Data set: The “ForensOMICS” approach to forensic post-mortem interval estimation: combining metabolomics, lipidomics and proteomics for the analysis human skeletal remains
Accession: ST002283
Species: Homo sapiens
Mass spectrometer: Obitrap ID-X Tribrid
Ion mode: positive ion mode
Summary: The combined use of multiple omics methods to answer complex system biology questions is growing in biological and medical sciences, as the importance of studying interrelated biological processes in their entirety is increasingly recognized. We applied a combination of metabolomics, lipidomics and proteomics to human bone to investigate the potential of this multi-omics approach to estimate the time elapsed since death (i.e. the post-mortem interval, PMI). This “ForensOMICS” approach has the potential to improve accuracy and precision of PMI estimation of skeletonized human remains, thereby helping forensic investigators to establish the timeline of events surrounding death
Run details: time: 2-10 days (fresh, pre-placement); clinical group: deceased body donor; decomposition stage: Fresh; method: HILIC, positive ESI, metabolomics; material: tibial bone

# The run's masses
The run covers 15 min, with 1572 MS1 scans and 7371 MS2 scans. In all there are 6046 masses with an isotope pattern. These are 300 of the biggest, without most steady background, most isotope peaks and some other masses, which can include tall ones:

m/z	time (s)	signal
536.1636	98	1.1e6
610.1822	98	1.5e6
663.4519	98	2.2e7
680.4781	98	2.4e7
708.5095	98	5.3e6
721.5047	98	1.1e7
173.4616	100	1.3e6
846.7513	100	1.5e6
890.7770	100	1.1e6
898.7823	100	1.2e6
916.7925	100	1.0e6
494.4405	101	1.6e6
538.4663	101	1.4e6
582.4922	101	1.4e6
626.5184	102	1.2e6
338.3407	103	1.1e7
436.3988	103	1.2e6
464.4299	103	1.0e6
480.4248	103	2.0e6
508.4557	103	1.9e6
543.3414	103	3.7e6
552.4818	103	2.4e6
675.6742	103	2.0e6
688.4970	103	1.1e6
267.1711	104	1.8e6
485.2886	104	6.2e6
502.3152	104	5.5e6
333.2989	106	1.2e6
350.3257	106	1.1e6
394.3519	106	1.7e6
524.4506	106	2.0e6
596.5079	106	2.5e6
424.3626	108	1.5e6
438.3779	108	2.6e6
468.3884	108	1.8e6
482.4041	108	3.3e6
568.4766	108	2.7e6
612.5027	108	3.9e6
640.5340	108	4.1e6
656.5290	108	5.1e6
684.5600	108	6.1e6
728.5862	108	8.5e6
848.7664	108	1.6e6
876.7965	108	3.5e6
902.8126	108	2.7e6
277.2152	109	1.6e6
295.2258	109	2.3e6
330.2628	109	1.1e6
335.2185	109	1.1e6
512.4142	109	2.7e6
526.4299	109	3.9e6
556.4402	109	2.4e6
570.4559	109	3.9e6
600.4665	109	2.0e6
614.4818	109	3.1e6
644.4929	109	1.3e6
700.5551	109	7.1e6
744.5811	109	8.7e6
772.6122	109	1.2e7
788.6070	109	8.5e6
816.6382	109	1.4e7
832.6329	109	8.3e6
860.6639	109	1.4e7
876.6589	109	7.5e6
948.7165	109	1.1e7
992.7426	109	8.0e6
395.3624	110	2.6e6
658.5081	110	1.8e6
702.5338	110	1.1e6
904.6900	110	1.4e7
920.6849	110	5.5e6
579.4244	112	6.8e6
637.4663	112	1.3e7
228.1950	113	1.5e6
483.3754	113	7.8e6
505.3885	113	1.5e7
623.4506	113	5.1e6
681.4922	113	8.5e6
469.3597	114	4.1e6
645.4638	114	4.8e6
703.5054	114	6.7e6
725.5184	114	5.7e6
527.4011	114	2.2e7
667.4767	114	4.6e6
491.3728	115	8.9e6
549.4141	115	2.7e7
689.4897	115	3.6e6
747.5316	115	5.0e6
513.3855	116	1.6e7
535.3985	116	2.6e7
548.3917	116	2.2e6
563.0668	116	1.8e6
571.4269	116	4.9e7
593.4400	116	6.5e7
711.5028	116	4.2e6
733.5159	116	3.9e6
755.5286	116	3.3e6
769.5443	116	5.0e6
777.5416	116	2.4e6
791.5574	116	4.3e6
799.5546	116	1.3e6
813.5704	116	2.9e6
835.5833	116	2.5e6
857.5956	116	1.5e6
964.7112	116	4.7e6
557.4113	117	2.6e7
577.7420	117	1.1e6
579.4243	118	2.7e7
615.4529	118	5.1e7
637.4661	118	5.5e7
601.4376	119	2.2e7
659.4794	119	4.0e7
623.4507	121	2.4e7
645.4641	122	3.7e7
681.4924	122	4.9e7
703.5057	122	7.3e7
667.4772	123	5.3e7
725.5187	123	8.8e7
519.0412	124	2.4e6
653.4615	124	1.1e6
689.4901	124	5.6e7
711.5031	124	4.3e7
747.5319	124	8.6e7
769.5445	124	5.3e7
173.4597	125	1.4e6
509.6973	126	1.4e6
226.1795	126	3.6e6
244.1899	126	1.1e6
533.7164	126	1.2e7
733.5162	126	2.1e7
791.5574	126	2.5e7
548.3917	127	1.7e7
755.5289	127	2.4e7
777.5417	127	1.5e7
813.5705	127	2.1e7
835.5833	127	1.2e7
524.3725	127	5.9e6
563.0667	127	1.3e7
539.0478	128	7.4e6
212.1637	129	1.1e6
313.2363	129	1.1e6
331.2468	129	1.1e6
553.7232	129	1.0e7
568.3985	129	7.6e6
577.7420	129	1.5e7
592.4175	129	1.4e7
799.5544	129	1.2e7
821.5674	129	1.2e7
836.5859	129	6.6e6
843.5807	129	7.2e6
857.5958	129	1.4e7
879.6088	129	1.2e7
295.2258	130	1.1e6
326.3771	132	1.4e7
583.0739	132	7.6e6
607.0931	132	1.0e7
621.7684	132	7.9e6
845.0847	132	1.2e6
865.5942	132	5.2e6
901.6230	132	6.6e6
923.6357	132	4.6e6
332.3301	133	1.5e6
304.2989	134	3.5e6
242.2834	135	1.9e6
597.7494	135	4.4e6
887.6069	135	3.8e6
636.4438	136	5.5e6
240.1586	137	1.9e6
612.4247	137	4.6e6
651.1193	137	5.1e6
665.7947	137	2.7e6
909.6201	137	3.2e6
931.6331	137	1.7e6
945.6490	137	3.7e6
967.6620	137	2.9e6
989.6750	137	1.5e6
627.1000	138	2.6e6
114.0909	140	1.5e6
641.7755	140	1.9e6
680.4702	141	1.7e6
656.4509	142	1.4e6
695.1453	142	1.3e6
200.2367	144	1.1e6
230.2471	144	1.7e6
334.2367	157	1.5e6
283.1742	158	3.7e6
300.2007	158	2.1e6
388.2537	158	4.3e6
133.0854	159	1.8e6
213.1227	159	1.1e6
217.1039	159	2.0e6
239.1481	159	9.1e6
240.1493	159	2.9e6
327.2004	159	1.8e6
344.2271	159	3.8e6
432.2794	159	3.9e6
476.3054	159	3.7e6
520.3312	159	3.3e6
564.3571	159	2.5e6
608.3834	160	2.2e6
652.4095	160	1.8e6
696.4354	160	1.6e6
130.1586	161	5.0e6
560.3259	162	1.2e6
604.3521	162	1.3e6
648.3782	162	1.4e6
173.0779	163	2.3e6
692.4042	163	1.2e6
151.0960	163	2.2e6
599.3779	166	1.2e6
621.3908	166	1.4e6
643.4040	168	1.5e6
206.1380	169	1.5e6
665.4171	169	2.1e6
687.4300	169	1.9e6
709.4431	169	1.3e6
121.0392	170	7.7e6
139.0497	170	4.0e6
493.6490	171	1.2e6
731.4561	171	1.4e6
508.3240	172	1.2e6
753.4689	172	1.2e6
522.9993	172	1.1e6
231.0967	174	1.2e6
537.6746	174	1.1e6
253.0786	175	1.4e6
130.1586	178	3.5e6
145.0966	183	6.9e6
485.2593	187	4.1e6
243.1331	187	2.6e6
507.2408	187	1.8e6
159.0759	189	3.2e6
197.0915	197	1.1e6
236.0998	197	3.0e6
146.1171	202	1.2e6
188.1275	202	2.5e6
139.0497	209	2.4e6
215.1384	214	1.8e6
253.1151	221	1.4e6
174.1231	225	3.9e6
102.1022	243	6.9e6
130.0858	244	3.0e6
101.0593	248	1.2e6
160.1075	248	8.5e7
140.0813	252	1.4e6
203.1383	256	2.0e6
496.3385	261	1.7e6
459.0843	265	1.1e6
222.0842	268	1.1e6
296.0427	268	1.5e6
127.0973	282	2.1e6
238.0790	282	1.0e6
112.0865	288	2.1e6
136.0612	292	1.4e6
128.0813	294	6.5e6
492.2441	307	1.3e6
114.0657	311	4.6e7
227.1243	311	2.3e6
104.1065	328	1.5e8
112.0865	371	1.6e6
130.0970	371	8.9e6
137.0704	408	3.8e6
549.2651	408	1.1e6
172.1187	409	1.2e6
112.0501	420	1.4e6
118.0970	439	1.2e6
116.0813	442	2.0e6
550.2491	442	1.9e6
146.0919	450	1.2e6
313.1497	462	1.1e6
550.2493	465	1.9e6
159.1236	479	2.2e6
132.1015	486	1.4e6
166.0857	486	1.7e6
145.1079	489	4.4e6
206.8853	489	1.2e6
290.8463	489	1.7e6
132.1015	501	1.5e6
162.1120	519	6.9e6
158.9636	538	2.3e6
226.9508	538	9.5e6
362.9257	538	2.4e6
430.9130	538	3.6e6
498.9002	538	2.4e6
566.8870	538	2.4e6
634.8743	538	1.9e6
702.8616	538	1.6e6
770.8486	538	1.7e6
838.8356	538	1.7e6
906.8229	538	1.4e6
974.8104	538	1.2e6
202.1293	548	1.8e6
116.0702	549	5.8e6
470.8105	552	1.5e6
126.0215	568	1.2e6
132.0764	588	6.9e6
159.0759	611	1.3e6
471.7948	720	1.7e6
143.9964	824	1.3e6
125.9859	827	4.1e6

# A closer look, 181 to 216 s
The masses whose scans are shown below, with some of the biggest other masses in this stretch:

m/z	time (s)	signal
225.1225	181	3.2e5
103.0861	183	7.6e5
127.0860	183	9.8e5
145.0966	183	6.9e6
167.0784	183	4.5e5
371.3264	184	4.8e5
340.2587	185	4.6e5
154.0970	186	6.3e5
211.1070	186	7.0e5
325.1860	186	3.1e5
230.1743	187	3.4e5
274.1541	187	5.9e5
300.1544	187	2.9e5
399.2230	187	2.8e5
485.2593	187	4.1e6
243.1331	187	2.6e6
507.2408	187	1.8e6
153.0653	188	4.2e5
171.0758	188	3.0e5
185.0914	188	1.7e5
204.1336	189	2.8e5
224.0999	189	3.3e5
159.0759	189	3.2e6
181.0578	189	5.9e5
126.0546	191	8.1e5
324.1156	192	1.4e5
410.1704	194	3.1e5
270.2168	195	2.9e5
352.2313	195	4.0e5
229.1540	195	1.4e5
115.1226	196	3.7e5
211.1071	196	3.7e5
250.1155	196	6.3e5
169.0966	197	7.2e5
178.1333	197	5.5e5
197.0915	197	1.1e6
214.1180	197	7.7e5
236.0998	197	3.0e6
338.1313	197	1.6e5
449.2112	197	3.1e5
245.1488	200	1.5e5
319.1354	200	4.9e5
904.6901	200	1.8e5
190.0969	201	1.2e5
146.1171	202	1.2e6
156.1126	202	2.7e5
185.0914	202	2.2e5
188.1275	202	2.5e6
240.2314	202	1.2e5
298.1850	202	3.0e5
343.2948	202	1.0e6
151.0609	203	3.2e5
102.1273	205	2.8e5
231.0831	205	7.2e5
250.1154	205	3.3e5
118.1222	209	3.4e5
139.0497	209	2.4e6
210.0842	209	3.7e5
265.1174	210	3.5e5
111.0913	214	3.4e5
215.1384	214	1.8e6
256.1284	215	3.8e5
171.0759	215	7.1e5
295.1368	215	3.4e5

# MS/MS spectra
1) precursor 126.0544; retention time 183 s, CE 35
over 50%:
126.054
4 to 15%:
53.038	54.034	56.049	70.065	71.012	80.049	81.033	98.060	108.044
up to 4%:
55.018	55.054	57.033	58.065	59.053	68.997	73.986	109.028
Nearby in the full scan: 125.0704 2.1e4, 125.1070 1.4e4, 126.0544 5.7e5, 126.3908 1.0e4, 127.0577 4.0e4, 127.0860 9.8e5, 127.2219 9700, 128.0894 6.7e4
The ion is C6H8NO2+.
Annotated peaks: 126.054: C6H8NO2+ precursor; 109.028: C6H5O2+; 108.044: C6H6NO+; 98.060: C5H8NO+; 81.033: C5H5O+; 80.049: C5H6N+; 71.012: C3H3O2+; 70.065: C4H8N+; 68.997: C3HO2+; 57.033: C3H5O+; 56.049: C3H6N+; 55.054: C4H7+; 55.018: C3H3O+; 54.034: C3H4N+; 53.038: C4H5+

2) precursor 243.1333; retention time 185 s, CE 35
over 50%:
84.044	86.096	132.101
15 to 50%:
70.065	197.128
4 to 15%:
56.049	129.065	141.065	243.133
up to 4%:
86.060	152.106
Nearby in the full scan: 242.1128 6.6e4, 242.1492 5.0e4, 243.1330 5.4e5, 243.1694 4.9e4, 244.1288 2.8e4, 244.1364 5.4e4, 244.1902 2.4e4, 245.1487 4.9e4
Level 3: related to the [M+H]+ ion of Pyroglutamylvaline, CC(C)C(NC(=O)C1CCC(=O)N1)C(=O)O, with +CH2 (+14.0157 Da). Ion C11H19N2O4+, neutral C11H18N2O4. Probably one more CH2 (methylated form or homolog); the site is not known. The scaffold is a hypothesis.
Annotated peaks: 243.133: C11H19N2O4+ precursor; 197.128: C10H17N2O2+; 152.106: C9H14NO+; 132.101: C6H14NO2+; 129.065: C5H9N2O2+; 86.096: C5H12N+; 84.044: C4H6NO+; 70.065: C4H8N+; 56.049: C3H6N+

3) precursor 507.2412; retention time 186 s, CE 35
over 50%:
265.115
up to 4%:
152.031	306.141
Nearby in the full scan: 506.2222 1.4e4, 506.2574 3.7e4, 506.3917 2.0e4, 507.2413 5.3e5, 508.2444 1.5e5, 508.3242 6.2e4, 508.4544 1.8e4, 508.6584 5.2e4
Comes out with scan 2, and the two masses fit one molecule, C11H18N2O4, as [M+H]+ there and [2M+Na]+ here. The ion is then C22H36N4NaO8+.
Annotated peaks: 265.115: C11H18N2NaO4+

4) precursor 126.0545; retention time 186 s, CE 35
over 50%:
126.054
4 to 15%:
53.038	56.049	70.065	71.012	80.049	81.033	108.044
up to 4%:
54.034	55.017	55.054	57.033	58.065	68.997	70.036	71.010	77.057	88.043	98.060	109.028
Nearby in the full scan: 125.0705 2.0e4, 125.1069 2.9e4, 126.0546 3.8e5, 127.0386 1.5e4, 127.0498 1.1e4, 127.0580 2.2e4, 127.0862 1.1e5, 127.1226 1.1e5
The ion is C6H8NO2+. May be an in-source fragment.
Annotated peaks: 126.054: C6H8NO2+ precursor; 109.028: C6H5O2+; 108.044: C6H6NO+; 98.060: C5H8NO+; 81.033: C5H5O+; 80.049: C5H6N+; 71.012: C3H3O2+; 70.065: C4H8N+; 68.997: C3HO2+; 57.033: C3H5O+; 56.049: C3H6N+; 55.054: C4H7+; 55.017: C3H3O+; 54.034: C3H4N+; 53.038: C4H5+

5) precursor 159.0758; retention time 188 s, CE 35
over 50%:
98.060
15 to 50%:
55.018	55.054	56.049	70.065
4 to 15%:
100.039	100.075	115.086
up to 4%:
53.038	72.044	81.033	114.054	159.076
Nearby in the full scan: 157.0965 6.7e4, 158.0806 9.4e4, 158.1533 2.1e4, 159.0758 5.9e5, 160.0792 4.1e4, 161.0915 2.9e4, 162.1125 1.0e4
The ion is C6H11N2O3+.
Annotated peaks: 159.076: C6H11N2O3+ precursor; 115.086: C5H11N2O+; 100.075: C5H10NO+; 100.039: C4H6NO2+; 98.060: C5H8NO+; 70.065: C4H8N+; 56.049: C3H6N+; 55.054: C4H7+; 55.018: C3H3O+

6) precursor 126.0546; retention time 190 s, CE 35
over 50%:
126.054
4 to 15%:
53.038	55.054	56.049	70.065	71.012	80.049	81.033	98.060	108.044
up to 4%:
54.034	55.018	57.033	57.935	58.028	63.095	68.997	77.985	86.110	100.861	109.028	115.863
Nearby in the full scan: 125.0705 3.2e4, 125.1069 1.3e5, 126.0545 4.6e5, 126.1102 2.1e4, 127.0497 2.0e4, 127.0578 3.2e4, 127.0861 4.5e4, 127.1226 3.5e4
The ion is C6H8NO2+. May be an in-source fragment.
Annotated peaks: 126.054: C6H8NO2+ precursor; 109.028: C6H5O2+; 108.044: C6H6NO+; 98.060: C5H8NO+; 81.033: C5H5O+; 80.049: C5H6N+; 71.012: C3H3O2+; 70.065: C4H8N+; 68.997: C3HO2+; 58.028: C2H4NO+; 57.033: C3H5O+; 56.049: C3H6N+; 55.054: C4H7+; 55.018: C3H3O+; 54.034: C3H4N+; 53.038: C4H5+

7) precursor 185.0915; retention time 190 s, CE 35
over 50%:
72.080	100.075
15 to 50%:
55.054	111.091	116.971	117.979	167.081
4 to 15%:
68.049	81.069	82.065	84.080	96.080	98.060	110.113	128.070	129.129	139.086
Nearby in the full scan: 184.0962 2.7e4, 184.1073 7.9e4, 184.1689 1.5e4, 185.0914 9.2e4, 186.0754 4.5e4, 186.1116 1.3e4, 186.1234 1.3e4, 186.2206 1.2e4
The ion is C8H13N2O3+.
Annotated peaks: 167.081: C8H11N2O2+; 139.086: C7H11N2O+; 128.070: C6H10NO2+; 111.091: C6H11N2+; 100.075: C5H10NO+; 98.060: C5H8NO+; 96.080: C6H10N+; 84.080: C5H10N+; 82.065: C5H8N+; 81.069: C6H9+; 72.080: C4H10N+; 68.049: C4H6N+; 55.054: C4H7+

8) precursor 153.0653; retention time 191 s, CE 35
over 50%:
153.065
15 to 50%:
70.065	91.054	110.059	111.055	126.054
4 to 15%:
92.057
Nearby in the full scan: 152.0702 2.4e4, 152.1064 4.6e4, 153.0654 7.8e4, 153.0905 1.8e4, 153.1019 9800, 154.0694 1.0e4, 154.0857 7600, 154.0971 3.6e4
The ion is C7H9N2O2+.
Annotated peaks: 153.065: C7H9N2O2+ precursor; 126.054: C6H8NO2+; 111.055: C5H7N2O+; 110.059: C6H8NO+; 70.065: C4H8N+

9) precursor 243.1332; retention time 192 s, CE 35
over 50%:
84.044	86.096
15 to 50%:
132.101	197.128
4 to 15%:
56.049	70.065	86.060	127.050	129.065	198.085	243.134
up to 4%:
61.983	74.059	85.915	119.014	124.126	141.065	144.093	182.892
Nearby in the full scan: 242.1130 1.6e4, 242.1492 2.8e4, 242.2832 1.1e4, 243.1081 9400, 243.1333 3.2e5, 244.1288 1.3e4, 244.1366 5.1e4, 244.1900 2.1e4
The ion is C11H19N2O4+.
Annotated peaks: 243.134: C11H19N2O4+ precursor; 197.128: C10H17N2O2+; 132.101: C6H14NO2+; 129.065: C5H9N2O2+; 127.050: C5H7N2O2+; 86.096: C5H12N+; 86.060: C4H8NO+; 84.044: C4H6NO+; 70.065: C4H8N+; 56.049: C3H6N+

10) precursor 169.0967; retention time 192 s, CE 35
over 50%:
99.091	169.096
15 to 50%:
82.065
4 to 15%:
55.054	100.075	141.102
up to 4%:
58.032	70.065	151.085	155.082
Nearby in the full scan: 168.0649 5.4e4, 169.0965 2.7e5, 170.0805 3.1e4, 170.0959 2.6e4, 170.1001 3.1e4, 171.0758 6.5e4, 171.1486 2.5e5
The ion is C8H13N2O2+.
Annotated peaks: 169.096: C8H13N2O2+ precursor; 141.102: C7H13N2O+; 100.075: C5H10NO+; 99.091: C5H11N2+; 82.065: C5H8N+; 55.054: C4H7+

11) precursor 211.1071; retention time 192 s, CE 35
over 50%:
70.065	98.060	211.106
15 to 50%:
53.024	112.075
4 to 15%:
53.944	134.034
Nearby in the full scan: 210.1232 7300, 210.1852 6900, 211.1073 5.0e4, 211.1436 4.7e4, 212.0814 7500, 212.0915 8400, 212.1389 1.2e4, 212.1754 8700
The ion is C10H15N2O3+.
Annotated peaks: 211.106: C10H15N2O3+ precursor; 112.075: C6H10NO+; 98.060: C5H8NO+; 70.065: C4H8N+

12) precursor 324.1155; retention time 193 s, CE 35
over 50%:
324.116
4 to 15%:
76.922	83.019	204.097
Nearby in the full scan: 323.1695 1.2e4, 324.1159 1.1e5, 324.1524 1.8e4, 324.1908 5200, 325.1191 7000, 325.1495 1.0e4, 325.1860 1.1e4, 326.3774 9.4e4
The ion is C12H19N3NaO6+. Another ion of the same compound would help confirm this.

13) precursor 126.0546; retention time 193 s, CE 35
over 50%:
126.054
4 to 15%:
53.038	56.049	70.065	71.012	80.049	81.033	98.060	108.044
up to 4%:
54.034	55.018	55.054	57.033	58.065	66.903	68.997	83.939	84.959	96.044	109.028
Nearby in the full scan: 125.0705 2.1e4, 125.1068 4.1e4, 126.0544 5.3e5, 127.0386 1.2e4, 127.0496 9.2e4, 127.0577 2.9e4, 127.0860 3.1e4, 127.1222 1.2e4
The ion is C6H8NO2+.
Annotated peaks: 126.054: C6H8NO2+ precursor; 109.028: C6H5O2+; 108.044: C6H6NO+; 98.060: C5H8NO+; 96.044: C5H6NO+; 81.033: C5H5O+; 80.049: C5H6N+; 71.012: C3H3O2+; 70.065: C4H8N+; 68.997: C3HO2+; 57.033: C3H5O+; 56.049: C3H6N+; 55.054: C4H7+; 55.018: C3H3O+; 54.034: C3H4N+; 53.038: C4H5+

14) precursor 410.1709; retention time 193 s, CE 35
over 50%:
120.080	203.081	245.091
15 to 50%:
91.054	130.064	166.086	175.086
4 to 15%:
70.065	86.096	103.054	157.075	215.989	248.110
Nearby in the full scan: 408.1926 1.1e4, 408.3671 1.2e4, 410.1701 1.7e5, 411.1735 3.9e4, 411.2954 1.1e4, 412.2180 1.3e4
Likely formula C22H23N3O5 ([M+H]+, ion C22H24N3O5+).
Annotated peaks: 245.091: C13H13N2O3+; 203.081: C11H11N2O2+; 175.086: C10H11N2O+; 166.086: C9H12NO2+; 157.075: C10H9N2+; 130.064: C9H8N+; 120.080: C8H10N+; 103.054: C8H7+; 91.054: C7H7+; 86.096: C5H12N+; 70.065: C4H8N+
Chance of each structure for C22H23N3O5 [M+H]+: O=C(CC1NC(=O)C(Cc2ccccc2)NC1=O)NC(Cc1ccccc1)C(=O)O (in silico): 17%; not listed: 83%

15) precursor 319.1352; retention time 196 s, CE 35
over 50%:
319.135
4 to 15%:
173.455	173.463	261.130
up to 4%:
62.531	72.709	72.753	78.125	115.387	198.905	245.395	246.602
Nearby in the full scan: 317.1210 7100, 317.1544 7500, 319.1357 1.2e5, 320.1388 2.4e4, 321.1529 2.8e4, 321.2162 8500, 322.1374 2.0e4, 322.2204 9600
The ion is C12H24NaO8+. A better scan would help confirm this.

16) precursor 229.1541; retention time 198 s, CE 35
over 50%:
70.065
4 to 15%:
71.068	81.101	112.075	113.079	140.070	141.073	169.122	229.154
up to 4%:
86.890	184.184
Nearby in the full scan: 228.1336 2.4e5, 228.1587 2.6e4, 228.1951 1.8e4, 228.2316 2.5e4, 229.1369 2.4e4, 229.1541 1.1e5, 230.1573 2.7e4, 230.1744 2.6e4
Best ion formula, uncertain: C11H21N2O3+.
Annotated peaks: 229.154: C11H21N2O3+ precursor; 169.122: C10H17O2+; 140.070: C7H10NO2+; 112.075: C6H10NO+; 70.065: C4H8N+
Chance of each structure for C11H20N2O3 [M+H]+: Pro-ile, CCC(C)C(NC(=O)C1CCCN1)C(=O)O: 14%; not listed: 86%

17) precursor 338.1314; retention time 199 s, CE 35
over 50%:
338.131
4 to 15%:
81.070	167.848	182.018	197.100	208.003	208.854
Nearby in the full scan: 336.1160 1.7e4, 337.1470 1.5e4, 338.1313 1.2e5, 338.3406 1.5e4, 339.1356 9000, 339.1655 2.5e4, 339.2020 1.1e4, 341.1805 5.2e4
The ion is C13H21N3NaO6+. A better scan would help confirm this.
Annotated peaks: 338.131: C13H21N3NaO6+ precursor; 197.100: C7H17O6+; 182.018: C6H4N3O4+; 81.070: C6H9+
Chance of each structure for C13H21N3O6 [M+Na]+: Trofinetide, CC1(C(=O)NC(CCC(=O)O)C(=O)O)CCCN1C(=O)CN: 23%; not listed: 77%

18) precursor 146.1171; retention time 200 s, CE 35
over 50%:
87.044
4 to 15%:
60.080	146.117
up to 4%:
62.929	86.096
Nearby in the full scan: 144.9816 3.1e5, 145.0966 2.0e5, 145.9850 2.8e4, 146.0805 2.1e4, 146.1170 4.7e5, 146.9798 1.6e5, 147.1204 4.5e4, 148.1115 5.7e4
The ion is C7H16NO2+.
Annotated peaks: 146.117: C7H16NO2+ precursor; 87.044: C4H7O2+; 60.080: C3H10N+

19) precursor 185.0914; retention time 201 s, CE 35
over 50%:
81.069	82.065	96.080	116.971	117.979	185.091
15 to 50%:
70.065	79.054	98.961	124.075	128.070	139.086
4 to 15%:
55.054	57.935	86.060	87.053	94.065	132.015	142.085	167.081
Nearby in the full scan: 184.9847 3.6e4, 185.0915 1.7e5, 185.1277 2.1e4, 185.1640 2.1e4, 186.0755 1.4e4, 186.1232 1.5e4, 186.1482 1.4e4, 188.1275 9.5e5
The ion is C8H13N2O3+.
Annotated peaks: 185.091: C8H13N2O3+ precursor; 167.081: C8H11N2O2+; 142.085: C7H12NO2+; 139.086: C7H11N2O+; 128.070: C6H10NO2+; 124.075: C7H10NO+; 96.080: C6H10N+; 94.065: C6H8N+; 86.060: C4H8NO+; 82.065: C5H8N+; 81.069: C6H9+; 79.054: C6H7+; 70.065: C4H8N+; 55.054: C4H7+

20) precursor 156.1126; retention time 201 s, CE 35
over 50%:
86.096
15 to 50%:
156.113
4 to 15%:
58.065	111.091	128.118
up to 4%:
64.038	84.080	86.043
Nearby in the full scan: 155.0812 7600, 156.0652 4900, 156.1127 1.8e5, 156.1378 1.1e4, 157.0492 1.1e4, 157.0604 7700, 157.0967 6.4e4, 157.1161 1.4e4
Likely formula C7H13N3O ([M+H]+, ion C7H14N3O+).
Annotated peaks: 156.113: C7H14N3O+ precursor; 128.118: C6H14N3+; 111.091: C6H11N2+; 86.096: C5H12N+; 58.065: C3H8N+
Chance of each structure for C7H13N3O [M+H]+: 2-amino-4-butan-2-yl-1,4-dihydroimidazol-5-one, CCC(C)C1N=C(N)NC1=O: 12%; not listed: 88%

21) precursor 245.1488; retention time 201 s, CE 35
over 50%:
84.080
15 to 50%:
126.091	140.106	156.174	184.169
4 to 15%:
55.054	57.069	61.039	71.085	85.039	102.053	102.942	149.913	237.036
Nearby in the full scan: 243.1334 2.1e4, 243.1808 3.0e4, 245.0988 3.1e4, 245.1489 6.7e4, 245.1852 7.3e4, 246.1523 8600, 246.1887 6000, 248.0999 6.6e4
The ion is C11H21N2O4+.
Annotated peaks: 140.106: C8H14NO+; 126.091: C7H12NO+; 102.053: C4H8NO2+; 85.039: C3H5N2O+; 84.080: C5H10N+; 71.085: C5H11+; 57.069: C4H9+; 55.054: C4H7+

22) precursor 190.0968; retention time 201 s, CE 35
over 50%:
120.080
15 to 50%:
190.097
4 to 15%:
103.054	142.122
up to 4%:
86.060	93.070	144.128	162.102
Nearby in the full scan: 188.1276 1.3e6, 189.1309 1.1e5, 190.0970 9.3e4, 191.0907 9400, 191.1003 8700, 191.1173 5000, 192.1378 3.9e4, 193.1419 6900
Likely formula C10H11N3O ([M+H]+, ion C10H12N3O+).
Annotated peaks: 190.097: C10H12N3O+ precursor; 120.080: C8H10N+; 103.054: C8H7+
Chance of each structure for C10H11N3O [M+H]+: 2-amino-4-benzyl-1,4-dihydroimidazol-5-one, NC1=NC(Cc2ccccc2)C(=O)N1: 13%; not listed: 87%

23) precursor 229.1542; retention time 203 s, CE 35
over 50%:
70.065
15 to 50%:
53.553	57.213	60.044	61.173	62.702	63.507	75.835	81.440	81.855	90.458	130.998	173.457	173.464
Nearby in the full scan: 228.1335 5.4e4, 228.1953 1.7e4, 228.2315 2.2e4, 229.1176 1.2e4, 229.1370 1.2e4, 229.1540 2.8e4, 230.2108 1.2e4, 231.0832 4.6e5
Best ion formula, uncertain: C11H21N2O3+. Much of the strong signal is not assigned to this ion. The spectrum may be mixed.

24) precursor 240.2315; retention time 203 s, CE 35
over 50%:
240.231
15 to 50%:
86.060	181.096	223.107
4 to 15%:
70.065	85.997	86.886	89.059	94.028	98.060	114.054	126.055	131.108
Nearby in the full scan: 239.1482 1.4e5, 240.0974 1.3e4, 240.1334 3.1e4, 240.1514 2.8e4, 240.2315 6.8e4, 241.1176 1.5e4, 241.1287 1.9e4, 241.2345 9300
Best ion formula, uncertain: C15H30NO+. A better scan would help confirm this. The spectrum may be mixed.

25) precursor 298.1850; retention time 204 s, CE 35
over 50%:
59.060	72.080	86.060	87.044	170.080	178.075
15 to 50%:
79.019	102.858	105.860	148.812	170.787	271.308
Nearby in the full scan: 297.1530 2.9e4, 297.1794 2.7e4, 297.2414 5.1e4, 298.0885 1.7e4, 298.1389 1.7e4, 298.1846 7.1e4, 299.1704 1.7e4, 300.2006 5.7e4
The ion is C12H28NO7+. A better scan would help confirm this.

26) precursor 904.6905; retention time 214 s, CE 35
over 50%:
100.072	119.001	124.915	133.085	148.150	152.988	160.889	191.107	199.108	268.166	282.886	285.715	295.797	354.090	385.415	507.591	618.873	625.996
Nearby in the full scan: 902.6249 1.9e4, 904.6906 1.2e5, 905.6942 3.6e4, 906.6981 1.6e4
Best ion formula, uncertain: C46H98NO15+. A better scan would help confirm this. Much of the strong signal is not assigned to this ion.

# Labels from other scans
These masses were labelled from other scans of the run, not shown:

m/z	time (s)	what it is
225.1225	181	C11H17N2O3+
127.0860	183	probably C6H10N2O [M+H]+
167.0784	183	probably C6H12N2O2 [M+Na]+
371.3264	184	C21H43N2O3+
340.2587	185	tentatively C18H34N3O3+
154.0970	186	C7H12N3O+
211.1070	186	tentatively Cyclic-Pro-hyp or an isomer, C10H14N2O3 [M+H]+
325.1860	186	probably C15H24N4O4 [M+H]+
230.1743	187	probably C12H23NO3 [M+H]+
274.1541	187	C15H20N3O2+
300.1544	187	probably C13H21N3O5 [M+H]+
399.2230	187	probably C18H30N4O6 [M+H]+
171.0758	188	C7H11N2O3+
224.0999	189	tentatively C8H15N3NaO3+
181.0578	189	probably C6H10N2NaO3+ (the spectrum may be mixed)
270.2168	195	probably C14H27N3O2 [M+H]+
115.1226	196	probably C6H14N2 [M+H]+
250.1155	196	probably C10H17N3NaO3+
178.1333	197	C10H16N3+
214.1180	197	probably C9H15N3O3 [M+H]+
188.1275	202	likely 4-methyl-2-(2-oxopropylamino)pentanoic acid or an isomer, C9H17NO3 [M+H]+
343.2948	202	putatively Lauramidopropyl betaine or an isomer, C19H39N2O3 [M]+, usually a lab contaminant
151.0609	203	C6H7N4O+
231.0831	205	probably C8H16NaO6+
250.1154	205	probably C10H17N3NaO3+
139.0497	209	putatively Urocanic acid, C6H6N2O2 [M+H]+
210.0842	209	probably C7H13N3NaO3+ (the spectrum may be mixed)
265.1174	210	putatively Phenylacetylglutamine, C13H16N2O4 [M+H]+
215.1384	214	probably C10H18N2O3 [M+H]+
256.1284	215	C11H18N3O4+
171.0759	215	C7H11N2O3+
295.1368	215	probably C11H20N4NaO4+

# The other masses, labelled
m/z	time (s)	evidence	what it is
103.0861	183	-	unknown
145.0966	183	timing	probably [M+H]+ of the molecule that gives 167.0784 (C6H12N2O2)
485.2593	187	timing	probably [2M+H]+ of the molecule that gives 243.1331 (C11H18N2O4)
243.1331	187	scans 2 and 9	probably C11H18N2O4 [M+H]+
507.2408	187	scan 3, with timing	probably [2M+Na]+ of the molecule that gives 243.1331 (C11H18N2O4)
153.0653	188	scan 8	C7H9N2O2+
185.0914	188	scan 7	C8H13N2O3+
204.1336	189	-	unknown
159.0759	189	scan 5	C6H11N2O3+
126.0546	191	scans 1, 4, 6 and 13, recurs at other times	C6H8NO2+ (perhaps background, or a peak's tail)
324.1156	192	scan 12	probably C12H19N3NaO6+
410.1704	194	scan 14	probably C22H23N3O5 [M+H]+
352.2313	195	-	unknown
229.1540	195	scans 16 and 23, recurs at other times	tentatively C11H21N2O3+ (perhaps background, or a peak's tail)
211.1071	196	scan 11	C10H15N2O3+
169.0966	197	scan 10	C8H13N2O2+
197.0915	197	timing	probably [M+H-NH3]+ of the molecule that gives 214.1180 (C9H15N3O3)
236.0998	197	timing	probably [M+Na]+ of the molecule that gives 214.1180 (C9H15N3O3)
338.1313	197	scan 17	probably C13H21N3NaO6+
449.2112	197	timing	probably [2M+Na]+ of the molecule that gives 214.1180 (C9H15N3O3)
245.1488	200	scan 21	C11H21N2O4+
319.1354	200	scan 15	probably C12H24NaO8+
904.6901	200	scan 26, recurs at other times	tentatively C46H98NO15+ (the spectrum may be mixed) (perhaps background, or a peak's tail)
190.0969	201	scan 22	probably C10H11N3O [M+H]+
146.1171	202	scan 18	C7H16NO2+
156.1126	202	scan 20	probably C7H13N3O [M+H]+
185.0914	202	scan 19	C8H13N2O3+
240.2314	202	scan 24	tentatively C15H30NO+ (the spectrum may be mixed)
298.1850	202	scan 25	probably C12H28NO7+
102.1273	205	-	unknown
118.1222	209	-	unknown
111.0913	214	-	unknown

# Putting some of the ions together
- At 183 s, 2 masses probably come from one molecule, C6H12N2O2: 167.0784 [M+Na]+ and 145.0966 [M+H]+.
- At 187 s, 3 masses probably come from one molecule, C11H18N2O4: 243.1331 [M+H]+, 485.2593 [2M+H]+ and 507.2408 [2M+Na]+.
- At 197 s, 4 masses probably come from one molecule, C9H15N3O3: 214.1180 [M+H]+, 236.0998 [M+Na]+, 449.2112 [2M+Na]+ and 197.0915 [M+H-NH3]+.